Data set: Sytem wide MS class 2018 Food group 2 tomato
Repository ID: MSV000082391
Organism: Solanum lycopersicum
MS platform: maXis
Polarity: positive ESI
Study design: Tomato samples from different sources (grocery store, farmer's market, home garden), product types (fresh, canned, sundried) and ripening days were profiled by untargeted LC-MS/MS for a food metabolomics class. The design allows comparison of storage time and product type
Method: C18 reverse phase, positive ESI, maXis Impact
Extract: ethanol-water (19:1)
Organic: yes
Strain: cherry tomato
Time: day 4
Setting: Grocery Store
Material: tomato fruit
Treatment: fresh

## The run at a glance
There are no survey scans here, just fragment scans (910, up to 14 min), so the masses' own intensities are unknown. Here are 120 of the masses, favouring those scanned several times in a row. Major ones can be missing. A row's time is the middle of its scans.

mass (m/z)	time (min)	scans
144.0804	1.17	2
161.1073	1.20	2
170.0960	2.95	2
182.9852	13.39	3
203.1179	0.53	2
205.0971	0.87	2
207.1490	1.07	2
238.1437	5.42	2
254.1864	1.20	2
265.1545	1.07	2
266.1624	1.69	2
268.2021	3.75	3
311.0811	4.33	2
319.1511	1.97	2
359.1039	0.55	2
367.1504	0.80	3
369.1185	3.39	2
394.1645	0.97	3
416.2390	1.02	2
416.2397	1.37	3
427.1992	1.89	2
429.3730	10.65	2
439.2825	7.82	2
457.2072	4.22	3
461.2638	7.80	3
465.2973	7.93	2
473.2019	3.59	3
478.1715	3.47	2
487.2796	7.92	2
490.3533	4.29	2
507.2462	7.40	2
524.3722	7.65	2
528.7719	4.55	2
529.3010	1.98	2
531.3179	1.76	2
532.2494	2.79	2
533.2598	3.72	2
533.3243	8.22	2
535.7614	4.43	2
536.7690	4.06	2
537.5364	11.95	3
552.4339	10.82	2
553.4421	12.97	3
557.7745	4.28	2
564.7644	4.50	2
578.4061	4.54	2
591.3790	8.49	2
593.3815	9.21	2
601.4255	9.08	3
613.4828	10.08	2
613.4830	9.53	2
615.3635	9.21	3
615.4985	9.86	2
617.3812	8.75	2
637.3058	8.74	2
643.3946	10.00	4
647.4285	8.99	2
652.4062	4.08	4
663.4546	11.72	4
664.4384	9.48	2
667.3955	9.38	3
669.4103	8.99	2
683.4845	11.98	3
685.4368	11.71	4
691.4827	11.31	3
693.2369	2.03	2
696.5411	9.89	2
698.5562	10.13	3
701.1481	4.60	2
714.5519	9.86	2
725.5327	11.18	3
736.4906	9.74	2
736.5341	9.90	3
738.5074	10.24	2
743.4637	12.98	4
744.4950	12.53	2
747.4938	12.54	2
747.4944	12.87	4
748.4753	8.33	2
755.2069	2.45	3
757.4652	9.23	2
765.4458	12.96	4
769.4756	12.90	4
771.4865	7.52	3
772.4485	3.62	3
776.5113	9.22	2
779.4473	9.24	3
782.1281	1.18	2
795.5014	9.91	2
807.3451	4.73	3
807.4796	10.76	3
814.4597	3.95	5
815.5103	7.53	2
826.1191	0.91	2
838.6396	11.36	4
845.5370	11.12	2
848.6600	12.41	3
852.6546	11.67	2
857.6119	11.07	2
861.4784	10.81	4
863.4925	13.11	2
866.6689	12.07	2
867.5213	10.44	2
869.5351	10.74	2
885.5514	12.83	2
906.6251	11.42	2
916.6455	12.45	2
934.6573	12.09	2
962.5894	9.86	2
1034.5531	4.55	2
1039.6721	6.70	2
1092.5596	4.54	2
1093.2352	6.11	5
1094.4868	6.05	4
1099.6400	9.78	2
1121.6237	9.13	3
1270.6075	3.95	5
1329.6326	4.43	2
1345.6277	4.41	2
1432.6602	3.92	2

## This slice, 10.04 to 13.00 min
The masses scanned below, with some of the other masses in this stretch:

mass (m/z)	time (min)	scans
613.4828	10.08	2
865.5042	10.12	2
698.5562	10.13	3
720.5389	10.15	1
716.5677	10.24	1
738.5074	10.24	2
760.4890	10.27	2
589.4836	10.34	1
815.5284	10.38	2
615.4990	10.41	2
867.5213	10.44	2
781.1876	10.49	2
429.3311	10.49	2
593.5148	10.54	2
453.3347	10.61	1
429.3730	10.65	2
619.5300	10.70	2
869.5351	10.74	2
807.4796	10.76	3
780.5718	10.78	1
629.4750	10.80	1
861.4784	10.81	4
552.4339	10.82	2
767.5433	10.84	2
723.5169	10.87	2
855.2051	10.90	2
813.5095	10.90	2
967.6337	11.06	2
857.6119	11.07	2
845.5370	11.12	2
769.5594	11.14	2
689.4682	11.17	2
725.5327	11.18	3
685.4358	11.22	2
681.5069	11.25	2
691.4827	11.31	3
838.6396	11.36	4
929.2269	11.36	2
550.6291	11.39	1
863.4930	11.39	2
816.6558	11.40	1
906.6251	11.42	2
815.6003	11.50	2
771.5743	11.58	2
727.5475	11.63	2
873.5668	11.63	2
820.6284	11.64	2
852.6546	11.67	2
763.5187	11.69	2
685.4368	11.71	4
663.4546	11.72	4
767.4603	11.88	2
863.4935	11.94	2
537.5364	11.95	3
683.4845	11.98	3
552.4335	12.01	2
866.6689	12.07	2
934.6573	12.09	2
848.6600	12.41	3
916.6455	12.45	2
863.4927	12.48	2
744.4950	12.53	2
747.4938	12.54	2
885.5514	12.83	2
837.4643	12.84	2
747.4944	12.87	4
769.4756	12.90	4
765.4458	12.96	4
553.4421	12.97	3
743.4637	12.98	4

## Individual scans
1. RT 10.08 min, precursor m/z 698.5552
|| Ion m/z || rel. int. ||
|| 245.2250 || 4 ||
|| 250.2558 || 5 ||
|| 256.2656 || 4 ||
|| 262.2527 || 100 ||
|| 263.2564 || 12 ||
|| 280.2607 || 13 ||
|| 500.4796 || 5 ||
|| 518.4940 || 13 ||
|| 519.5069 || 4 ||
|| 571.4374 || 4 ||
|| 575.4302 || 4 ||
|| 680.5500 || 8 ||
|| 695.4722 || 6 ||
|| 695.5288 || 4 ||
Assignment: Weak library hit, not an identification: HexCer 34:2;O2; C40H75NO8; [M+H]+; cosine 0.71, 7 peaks.

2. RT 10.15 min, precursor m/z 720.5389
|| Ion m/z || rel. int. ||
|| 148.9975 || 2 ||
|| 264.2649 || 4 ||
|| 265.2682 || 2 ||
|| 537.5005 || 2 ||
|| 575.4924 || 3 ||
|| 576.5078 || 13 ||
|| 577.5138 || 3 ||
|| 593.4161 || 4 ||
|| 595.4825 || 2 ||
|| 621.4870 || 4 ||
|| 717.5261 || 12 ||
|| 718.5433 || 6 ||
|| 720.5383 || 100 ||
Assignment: Ion formula C40H75NNaO8+; adduct and structure open. This ion alone may not settle the call.

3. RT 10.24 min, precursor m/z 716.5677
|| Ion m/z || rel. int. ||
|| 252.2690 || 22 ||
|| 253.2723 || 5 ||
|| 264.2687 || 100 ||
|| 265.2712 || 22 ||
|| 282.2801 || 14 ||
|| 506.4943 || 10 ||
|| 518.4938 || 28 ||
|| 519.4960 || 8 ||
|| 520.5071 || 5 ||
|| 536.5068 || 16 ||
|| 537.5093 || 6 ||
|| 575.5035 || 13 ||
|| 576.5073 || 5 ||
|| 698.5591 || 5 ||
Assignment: Probably HexCer 34:1;O3, C40H77NO9, as [M+H]+. Confidence 0.71.
Peak assignments: m/z 252.2690 C17H34N+; m/z 264.2687 C18H34N+; m/z 506.4943 C33H64NO2+; m/z 518.4938 C34H64NO2+; m/z 520.5071 C34H66NO2+; m/z 575.5035 C37H67O4+

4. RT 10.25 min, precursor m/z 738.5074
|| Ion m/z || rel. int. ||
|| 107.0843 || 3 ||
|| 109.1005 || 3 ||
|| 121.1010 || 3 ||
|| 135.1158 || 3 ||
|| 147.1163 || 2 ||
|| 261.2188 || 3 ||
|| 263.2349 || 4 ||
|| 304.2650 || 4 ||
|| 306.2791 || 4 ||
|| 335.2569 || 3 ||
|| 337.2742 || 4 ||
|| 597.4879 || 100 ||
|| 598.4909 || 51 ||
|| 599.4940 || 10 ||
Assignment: [M+H]+ of PE 36:5, C41H72NO8P (rule-based lipid annotation).
Peak assignments: m/z 597.4879 C39H65O4+

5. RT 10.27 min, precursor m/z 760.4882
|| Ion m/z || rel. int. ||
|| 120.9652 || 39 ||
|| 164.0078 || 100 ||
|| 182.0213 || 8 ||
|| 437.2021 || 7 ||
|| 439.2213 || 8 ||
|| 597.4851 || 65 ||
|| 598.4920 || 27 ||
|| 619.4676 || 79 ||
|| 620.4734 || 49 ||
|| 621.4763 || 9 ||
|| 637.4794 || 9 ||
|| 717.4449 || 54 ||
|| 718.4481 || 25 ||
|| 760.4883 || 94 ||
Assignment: Comes out with scan 4, and together they fit one molecule, C41H72NO8P, as [M+H]+ there and [M+Na]+ here. The ion is then C41H72NNaO8P+.

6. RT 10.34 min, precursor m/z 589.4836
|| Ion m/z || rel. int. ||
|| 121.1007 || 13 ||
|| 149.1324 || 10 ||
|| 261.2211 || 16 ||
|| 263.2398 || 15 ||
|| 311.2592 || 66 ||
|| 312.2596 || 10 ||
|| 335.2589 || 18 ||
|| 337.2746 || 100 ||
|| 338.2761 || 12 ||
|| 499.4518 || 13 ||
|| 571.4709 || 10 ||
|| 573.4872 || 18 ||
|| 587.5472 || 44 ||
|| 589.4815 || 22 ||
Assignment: C37H65O5+; most likely C37H64O5 as [M+H]+. No structure assigned. Confidence 0.95. Class: Glycerolipids.
Peak assignments: m/z 121.1007 C9H13+; m/z 149.1324 C11H17+; m/z 261.2211 C18H29O+; m/z 335.2589 C21H35O3+; m/z 337.2746 C21H37O3+; m/z 499.4518 C34H59O2+ (C3H6O3 lost); m/z 571.4709 C37H63O4+ (H2O lost); m/z 589.4815 precursor

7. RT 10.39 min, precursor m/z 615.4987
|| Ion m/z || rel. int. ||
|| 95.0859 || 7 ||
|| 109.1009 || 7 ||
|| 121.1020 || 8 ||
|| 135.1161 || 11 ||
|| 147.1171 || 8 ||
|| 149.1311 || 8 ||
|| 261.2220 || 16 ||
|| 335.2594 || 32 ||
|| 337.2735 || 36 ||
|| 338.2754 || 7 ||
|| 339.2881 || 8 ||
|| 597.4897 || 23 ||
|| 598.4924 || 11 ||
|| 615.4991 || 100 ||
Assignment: Tentative composition C39H67O5+.
Peak assignments: m/z 95.0859 C7H11+; m/z 109.1009 C8H13+; m/z 121.1020 C9H13+; m/z 135.1161 C10H15+; m/z 147.1171 C11H15+; m/z 261.2220 C18H29O+; m/z 337.2735 C21H37O3+; m/z 339.2881 C21H39O3+; m/z 597.4897 C39H65O4+ (H2O lost); m/z 615.4991 precursor

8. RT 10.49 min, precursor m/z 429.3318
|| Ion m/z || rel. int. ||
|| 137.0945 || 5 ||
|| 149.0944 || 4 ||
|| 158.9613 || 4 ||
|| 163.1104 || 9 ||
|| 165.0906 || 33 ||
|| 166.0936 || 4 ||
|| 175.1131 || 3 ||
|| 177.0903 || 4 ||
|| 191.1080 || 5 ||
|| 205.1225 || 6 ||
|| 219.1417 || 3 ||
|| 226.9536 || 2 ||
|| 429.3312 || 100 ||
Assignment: Tentative formulas, best first: C23H45N2O5+, score 0.15.

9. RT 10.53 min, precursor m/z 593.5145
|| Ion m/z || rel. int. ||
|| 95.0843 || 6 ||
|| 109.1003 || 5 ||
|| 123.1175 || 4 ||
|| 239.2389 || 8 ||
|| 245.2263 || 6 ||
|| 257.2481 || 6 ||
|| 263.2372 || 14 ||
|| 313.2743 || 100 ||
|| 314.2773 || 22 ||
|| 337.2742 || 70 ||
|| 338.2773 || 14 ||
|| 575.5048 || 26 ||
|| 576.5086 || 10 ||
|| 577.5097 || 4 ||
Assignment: Tentative composition C37H69O5+.
Peak assignments: m/z 109.1003 C8H13+; m/z 245.2263 C18H29+; m/z 257.2481 C16H33O2+; m/z 263.2372 C18H31O+; m/z 313.2743 C19H37O3+; m/z 337.2742 C21H37O3+; m/z 575.5048 C37H67O4+ (H2O lost)

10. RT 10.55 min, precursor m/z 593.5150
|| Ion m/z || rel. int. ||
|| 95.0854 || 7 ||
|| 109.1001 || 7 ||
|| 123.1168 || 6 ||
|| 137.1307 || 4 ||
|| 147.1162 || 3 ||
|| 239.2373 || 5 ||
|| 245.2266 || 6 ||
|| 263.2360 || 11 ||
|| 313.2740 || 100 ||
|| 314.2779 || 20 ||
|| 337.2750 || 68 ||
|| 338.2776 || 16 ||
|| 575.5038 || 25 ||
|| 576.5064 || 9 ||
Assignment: Tentative composition C37H69O5+.
Peak assignments: m/z 95.0854 C7H11+; m/z 123.1168 C9H15+; m/z 239.2373 C16H31O+; m/z 245.2266 C18H29+; m/z 263.2360 C18H31O+; m/z 313.2740 C19H37O3+; m/z 575.5038 C37H67O4+ (H2O lost)

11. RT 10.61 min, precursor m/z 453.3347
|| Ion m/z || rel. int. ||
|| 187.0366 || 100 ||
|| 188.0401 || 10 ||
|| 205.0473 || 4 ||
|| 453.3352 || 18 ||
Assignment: Tentative composition C28H46NaO3+. Confidence 0.58.
Candidates for C28H46O3 [M+Na]+, with the chance of each: Cc1c(O)cc2c(c1C=O)OC(C)(CCCC(C)CCCC(C)CCCC(C)C)CC2: 0.11; Cc1cc(O)c(C=O)c2c1OC(C)(CCCC(C)CCCC(C)CCCC(C)C)CC2: 0.10; CC(=O)c1c(O)ccc2c1OC(C)(CCCC(C)CCCC(C)CCCC(C)C)CC2: 0.06; CC(=O)c1cc2c(cc1O)OC(C)(CCCC(C)CCCC(C)CCCC(C)C)CC2: 0.04; not listed: 0.69
Peak assignments: m/z 187.0366 C9H8NaO3+; m/z 453.3352 precursor

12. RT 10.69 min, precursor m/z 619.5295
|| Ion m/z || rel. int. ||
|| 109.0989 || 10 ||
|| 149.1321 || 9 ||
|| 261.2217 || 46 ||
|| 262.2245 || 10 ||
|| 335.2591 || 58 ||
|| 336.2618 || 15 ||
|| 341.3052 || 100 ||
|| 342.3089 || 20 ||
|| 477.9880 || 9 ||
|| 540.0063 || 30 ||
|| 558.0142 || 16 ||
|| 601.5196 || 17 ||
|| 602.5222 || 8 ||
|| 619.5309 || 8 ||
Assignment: Tentative composition C39H71O5+.
Peak assignments: m/z 149.1321 C11H17+; m/z 261.2217 C18H29O+; m/z 335.2591 C21H35O3+; m/z 341.3052 C21H41O3+; m/z 601.5196 C39H69O4+ (H2O lost); m/z 619.5309 precursor

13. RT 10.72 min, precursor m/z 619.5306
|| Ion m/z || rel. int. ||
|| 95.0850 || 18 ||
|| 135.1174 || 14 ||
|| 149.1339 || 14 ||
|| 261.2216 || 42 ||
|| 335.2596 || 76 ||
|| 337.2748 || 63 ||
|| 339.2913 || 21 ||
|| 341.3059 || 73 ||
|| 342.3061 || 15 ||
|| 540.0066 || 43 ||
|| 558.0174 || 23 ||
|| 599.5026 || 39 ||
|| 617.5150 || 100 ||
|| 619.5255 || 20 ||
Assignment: Tentative composition C39H71O5+.

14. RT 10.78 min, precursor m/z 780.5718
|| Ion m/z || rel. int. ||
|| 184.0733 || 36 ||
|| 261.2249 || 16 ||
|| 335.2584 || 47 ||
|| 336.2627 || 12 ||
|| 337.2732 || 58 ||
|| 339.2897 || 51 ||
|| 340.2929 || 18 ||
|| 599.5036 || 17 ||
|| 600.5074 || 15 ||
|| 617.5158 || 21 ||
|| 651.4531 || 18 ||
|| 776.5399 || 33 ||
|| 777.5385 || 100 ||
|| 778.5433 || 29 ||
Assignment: Mass differences fit C6H12O6 to 600.5074.

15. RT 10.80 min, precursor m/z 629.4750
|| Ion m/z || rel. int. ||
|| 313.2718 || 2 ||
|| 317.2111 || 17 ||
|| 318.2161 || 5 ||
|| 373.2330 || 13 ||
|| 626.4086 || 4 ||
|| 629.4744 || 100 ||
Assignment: Tentative composition C37H66NaO6+.

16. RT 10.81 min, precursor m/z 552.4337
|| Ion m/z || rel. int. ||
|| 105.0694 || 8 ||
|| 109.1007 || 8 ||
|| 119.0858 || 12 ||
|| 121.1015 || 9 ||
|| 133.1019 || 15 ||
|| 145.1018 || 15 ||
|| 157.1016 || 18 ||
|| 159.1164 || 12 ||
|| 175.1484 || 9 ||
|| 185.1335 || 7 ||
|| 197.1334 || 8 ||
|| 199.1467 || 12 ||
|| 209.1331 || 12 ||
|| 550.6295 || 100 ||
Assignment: Fragments with one fitting formula: 159.1164 C12H15+, 157.1016 C12H13+, 121.1015 C9H13+, 119.0858 C9H11+, 109.1007 C8H13+, 105.0694 C8H9+.

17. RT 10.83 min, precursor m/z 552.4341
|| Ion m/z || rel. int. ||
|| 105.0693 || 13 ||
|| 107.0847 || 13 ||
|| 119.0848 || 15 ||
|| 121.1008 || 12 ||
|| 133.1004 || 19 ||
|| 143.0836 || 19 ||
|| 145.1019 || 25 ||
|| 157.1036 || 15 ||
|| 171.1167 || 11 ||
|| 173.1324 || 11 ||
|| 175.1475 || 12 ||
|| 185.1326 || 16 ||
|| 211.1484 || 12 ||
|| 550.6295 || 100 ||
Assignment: Fragments with one fitting formula: 173.1324 C13H17+, 171.1167 C13H15+, 133.1004 C10H13+, 121.1008 C9H13+, 119.0848 C9H11+, 105.0693 C8H9+.

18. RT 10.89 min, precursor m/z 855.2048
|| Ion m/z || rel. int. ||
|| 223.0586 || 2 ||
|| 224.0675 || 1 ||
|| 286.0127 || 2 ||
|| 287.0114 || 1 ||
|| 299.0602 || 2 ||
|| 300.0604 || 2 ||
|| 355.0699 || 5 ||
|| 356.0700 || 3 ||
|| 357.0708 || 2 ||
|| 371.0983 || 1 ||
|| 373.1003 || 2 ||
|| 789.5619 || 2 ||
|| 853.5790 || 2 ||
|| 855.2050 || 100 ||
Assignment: Reads as siloxane background ion. Confidence 0.95.

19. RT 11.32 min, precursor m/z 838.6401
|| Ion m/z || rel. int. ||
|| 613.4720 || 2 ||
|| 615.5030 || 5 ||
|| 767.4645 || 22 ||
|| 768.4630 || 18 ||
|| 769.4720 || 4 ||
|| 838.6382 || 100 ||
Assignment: Tentative composition C46H89NNaO10+. This ion alone may not settle the call.

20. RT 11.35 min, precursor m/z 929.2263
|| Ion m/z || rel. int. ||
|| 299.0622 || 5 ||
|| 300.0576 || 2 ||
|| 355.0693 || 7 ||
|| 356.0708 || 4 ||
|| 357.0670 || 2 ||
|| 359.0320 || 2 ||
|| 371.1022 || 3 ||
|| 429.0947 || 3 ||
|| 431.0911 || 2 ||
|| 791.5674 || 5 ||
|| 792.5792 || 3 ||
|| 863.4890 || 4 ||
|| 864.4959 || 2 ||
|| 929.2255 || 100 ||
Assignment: Reads as siloxane background ion. Confidence 0.95.

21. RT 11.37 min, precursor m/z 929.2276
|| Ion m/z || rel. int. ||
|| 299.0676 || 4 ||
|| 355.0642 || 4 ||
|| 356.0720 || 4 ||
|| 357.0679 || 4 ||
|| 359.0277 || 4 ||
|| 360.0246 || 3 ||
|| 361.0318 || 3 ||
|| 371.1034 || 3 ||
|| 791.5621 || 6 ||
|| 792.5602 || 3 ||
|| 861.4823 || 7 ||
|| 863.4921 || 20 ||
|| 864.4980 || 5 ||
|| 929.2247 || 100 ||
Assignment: Reads as siloxane background ion. A better scan would help confirm this. Confidence 0.93.

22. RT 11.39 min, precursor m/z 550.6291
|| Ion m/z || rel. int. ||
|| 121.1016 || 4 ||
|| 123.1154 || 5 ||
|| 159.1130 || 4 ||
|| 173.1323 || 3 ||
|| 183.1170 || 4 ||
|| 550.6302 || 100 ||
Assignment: Tentative composition C38H80N+.

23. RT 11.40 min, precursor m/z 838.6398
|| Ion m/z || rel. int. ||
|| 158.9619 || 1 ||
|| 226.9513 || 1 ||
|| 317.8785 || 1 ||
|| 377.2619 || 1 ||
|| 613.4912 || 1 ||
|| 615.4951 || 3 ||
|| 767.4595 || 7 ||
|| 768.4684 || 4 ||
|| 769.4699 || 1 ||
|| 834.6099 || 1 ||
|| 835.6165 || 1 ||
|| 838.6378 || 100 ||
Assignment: Ion formula C46H89NNaO10+; adduct and structure open. This ion alone may not settle the call.

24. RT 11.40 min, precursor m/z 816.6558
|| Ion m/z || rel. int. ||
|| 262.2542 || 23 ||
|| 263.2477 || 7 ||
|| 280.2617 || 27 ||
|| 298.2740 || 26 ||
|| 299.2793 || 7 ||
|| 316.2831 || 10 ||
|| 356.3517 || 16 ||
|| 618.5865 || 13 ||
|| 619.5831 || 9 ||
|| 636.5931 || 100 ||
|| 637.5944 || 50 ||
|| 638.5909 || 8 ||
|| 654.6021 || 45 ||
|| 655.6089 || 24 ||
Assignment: A weak lead: HexCer 40:1;O4, C46H89NO10, [M+H]+. Confidence 0.67.
Peak assignments: m/z 298.2740 C18H36NO2+; m/z 316.2831 C18H38NO3+; m/z 356.3517 C22H46NO2+; m/z 619.5831 C44H75O+; m/z 636.5931 C40H78NO4+; m/z 654.6021 C40H80NO5+

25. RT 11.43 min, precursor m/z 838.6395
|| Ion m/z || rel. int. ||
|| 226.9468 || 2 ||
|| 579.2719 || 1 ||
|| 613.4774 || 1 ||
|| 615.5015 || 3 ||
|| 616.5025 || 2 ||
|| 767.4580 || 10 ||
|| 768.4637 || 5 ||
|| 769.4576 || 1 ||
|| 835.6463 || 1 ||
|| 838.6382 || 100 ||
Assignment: Elutes with scan 24, and the two masses fit one molecule, C46H89NO10, as [M+H]+ there and [M+Na]+ here. The ion is then C46H89NNaO10+.

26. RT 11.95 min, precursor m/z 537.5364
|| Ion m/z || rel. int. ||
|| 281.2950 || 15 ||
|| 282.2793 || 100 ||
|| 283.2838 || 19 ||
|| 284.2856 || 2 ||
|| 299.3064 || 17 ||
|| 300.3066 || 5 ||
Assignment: [M+H]+ of C34H68N2O2; a weak lead is N-[2-(hexadecanoylamino)ethyl]hexadecanamide, CCCCCCCCCCCCCCCC(=O)NCCNC(=O)CCCCCCCCCCCCCCC or something close to it. Confidence 0.68.
Peak assignments: m/z 281.2950 C18H37N2+; m/z 282.2793 C18H36NO+; m/z 299.3064 C18H39N2O+

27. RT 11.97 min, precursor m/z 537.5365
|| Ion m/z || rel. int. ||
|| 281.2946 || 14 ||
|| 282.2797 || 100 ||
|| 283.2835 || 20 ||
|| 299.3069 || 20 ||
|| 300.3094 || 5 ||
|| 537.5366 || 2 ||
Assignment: [M+H]+ of C34H68N2O2; a weak lead is N-[2-(hexadecanoylamino)ethyl]hexadecanamide, CCCCCCCCCCCCCCCC(=O)NCCNC(=O)CCCCCCCCCCCCCCC or something close to it. Confidence 0.68.
Peak assignments: m/z 281.2946 C18H37N2+; m/z 282.2797 C18H36NO+; m/z 537.5366 precursor

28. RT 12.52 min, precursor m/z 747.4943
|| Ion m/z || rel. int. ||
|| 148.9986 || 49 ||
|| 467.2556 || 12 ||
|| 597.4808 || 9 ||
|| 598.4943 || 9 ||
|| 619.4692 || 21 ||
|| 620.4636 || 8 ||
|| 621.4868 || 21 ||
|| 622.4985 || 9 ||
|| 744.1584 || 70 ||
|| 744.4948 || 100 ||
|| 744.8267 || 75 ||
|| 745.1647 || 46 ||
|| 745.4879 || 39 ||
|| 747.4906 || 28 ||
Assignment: Tentative composition C41H73NaO8P+. Some main peaks are unassigned, so the spectrum may be mixed.

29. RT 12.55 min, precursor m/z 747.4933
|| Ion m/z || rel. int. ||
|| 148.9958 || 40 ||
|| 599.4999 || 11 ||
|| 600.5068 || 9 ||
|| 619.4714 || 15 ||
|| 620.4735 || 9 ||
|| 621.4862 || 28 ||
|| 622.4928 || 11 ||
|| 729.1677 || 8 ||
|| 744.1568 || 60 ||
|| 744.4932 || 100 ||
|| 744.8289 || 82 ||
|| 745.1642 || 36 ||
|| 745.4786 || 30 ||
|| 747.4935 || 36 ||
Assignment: Tentative composition C41H73NaO8P+. Some main peaks are unassigned, so the spectrum may be mixed.

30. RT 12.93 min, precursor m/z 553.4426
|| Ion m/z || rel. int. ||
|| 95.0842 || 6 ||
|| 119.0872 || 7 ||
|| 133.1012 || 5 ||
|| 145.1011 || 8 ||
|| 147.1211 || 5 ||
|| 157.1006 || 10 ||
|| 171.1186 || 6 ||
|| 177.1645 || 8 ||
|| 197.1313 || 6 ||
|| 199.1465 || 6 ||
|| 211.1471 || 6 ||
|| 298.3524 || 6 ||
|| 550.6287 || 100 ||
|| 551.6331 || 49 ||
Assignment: Fragments with one fitting formula: 157.1006 C12H13+, 145.1011 C11H13+, 133.1012 C10H13+.

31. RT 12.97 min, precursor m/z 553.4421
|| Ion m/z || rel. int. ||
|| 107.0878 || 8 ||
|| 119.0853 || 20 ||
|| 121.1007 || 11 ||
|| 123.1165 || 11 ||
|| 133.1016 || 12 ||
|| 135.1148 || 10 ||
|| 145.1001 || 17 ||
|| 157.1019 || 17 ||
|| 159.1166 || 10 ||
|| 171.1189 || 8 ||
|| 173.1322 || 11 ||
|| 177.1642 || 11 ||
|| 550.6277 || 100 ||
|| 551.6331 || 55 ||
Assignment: Fragments with one fitting formula: 173.1322 C13H17+, 159.1166 C12H15+, 133.1016 C10H13+, 123.1165 C9H15+, 121.1007 C9H13+, 119.0853 C9H11+.

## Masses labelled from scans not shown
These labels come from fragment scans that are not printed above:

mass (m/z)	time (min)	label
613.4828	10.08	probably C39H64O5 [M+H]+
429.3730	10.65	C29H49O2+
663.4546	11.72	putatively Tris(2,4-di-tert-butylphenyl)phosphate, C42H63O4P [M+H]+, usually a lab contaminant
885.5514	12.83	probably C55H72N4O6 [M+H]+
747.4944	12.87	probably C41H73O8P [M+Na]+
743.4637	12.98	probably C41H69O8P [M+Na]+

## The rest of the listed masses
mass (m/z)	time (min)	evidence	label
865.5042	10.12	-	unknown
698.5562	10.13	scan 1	unknown
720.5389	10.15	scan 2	probably C40H75NNaO8+
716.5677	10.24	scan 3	likely HexCer 34:1;O3, C40H77NO9 [M+H]+
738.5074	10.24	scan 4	PE 36:5, C41H72NO8P [M+H]+
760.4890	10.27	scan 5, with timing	probably [M+Na]+ of the molecule that gives 738.5074 (PE 36:5)
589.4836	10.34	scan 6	probably C37H64O5 [M+H]+
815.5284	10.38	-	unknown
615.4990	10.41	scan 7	tentatively C39H67O5+
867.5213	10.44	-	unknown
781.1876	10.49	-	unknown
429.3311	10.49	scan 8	unknown
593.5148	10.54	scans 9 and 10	tentatively C37H69O5+
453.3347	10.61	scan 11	tentatively C28H46NaO3+
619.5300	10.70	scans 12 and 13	tentatively C39H71O5+
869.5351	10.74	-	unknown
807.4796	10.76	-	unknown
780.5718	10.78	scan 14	unknown
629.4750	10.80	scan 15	tentatively C37H66NaO6+
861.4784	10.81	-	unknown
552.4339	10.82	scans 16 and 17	unknown
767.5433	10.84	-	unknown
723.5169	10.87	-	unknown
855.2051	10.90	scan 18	probably a siloxane background ion
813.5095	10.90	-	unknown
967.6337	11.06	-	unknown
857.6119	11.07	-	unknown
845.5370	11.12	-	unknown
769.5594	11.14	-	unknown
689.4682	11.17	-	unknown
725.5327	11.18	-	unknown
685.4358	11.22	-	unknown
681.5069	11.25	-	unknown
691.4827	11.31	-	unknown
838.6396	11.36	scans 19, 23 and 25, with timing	probably [M+Na]+ of the molecule that gives 816.6558 (tentatively HexCer 40:1;O4)
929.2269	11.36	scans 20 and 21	probably a siloxane background ion
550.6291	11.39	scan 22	tentatively C38H80N+
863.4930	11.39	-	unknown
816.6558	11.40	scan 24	tentatively HexCer 40:1;O4, C46H89NO10 [M+H]+
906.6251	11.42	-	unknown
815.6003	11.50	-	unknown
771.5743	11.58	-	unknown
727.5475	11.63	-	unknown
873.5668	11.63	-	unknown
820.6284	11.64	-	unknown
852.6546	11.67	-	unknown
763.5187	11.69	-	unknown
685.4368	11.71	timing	probably [M+Na]+ of the molecule that gives 663.4546 (putatively Tris(2,4-di-tert-butylphenyl)phosphate), usually a lab contaminant
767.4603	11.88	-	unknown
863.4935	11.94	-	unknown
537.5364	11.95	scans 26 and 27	tentatively N-[2-(hexadecanoylamino)ethyl]hexadecanamide or an isomer, C34H68N2O2 [M+H]+, usually a lab contaminant
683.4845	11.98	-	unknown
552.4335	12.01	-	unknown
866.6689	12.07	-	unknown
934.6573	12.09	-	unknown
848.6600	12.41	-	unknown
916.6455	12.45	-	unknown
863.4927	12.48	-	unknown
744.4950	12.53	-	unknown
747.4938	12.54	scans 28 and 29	tentatively C41H73NaO8P+ (the spectrum may be mixed)
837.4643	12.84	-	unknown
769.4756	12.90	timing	probably [M+2Na-H]+ of the molecule that gives 747.4944 (C41H73O8P)
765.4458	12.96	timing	probably [M+2Na-H]+ of the molecule that gives 743.4637 (C41H69O8P)
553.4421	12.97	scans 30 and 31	unknown

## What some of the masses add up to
- At 10.24 min, 2 masses probably come from one molecule, PE 36:5 (C41H72NO8P): 738.5074 [M+H]+ and 760.4890 [M+Na]+.
- At 11.40 min, 2 masses probably come from one molecule, tentatively HexCer 40:1;O4 (C46H89NO10): 816.6558 [M+H]+ and 838.6396 [M+Na]+.
- At 11.72 min, 2 masses probably come from one molecule, putatively Tris(2,4-di-tert-butylphenyl)phosphate (C42H63O4P), usually a lab contaminant: 663.4546 [M+H]+ and 685.4368 [M+Na]+.
- At 12.87 min, 2 masses probably come from one molecule, C41H73O8P: 747.4944 [M+Na]+ and 769.4756 [M+2Na-H]+.
- At 12.98 min, 2 masses probably come from one molecule, C41H69O8P: 743.4637 [M+Na]+ and 765.4458 [M+2Na-H]+.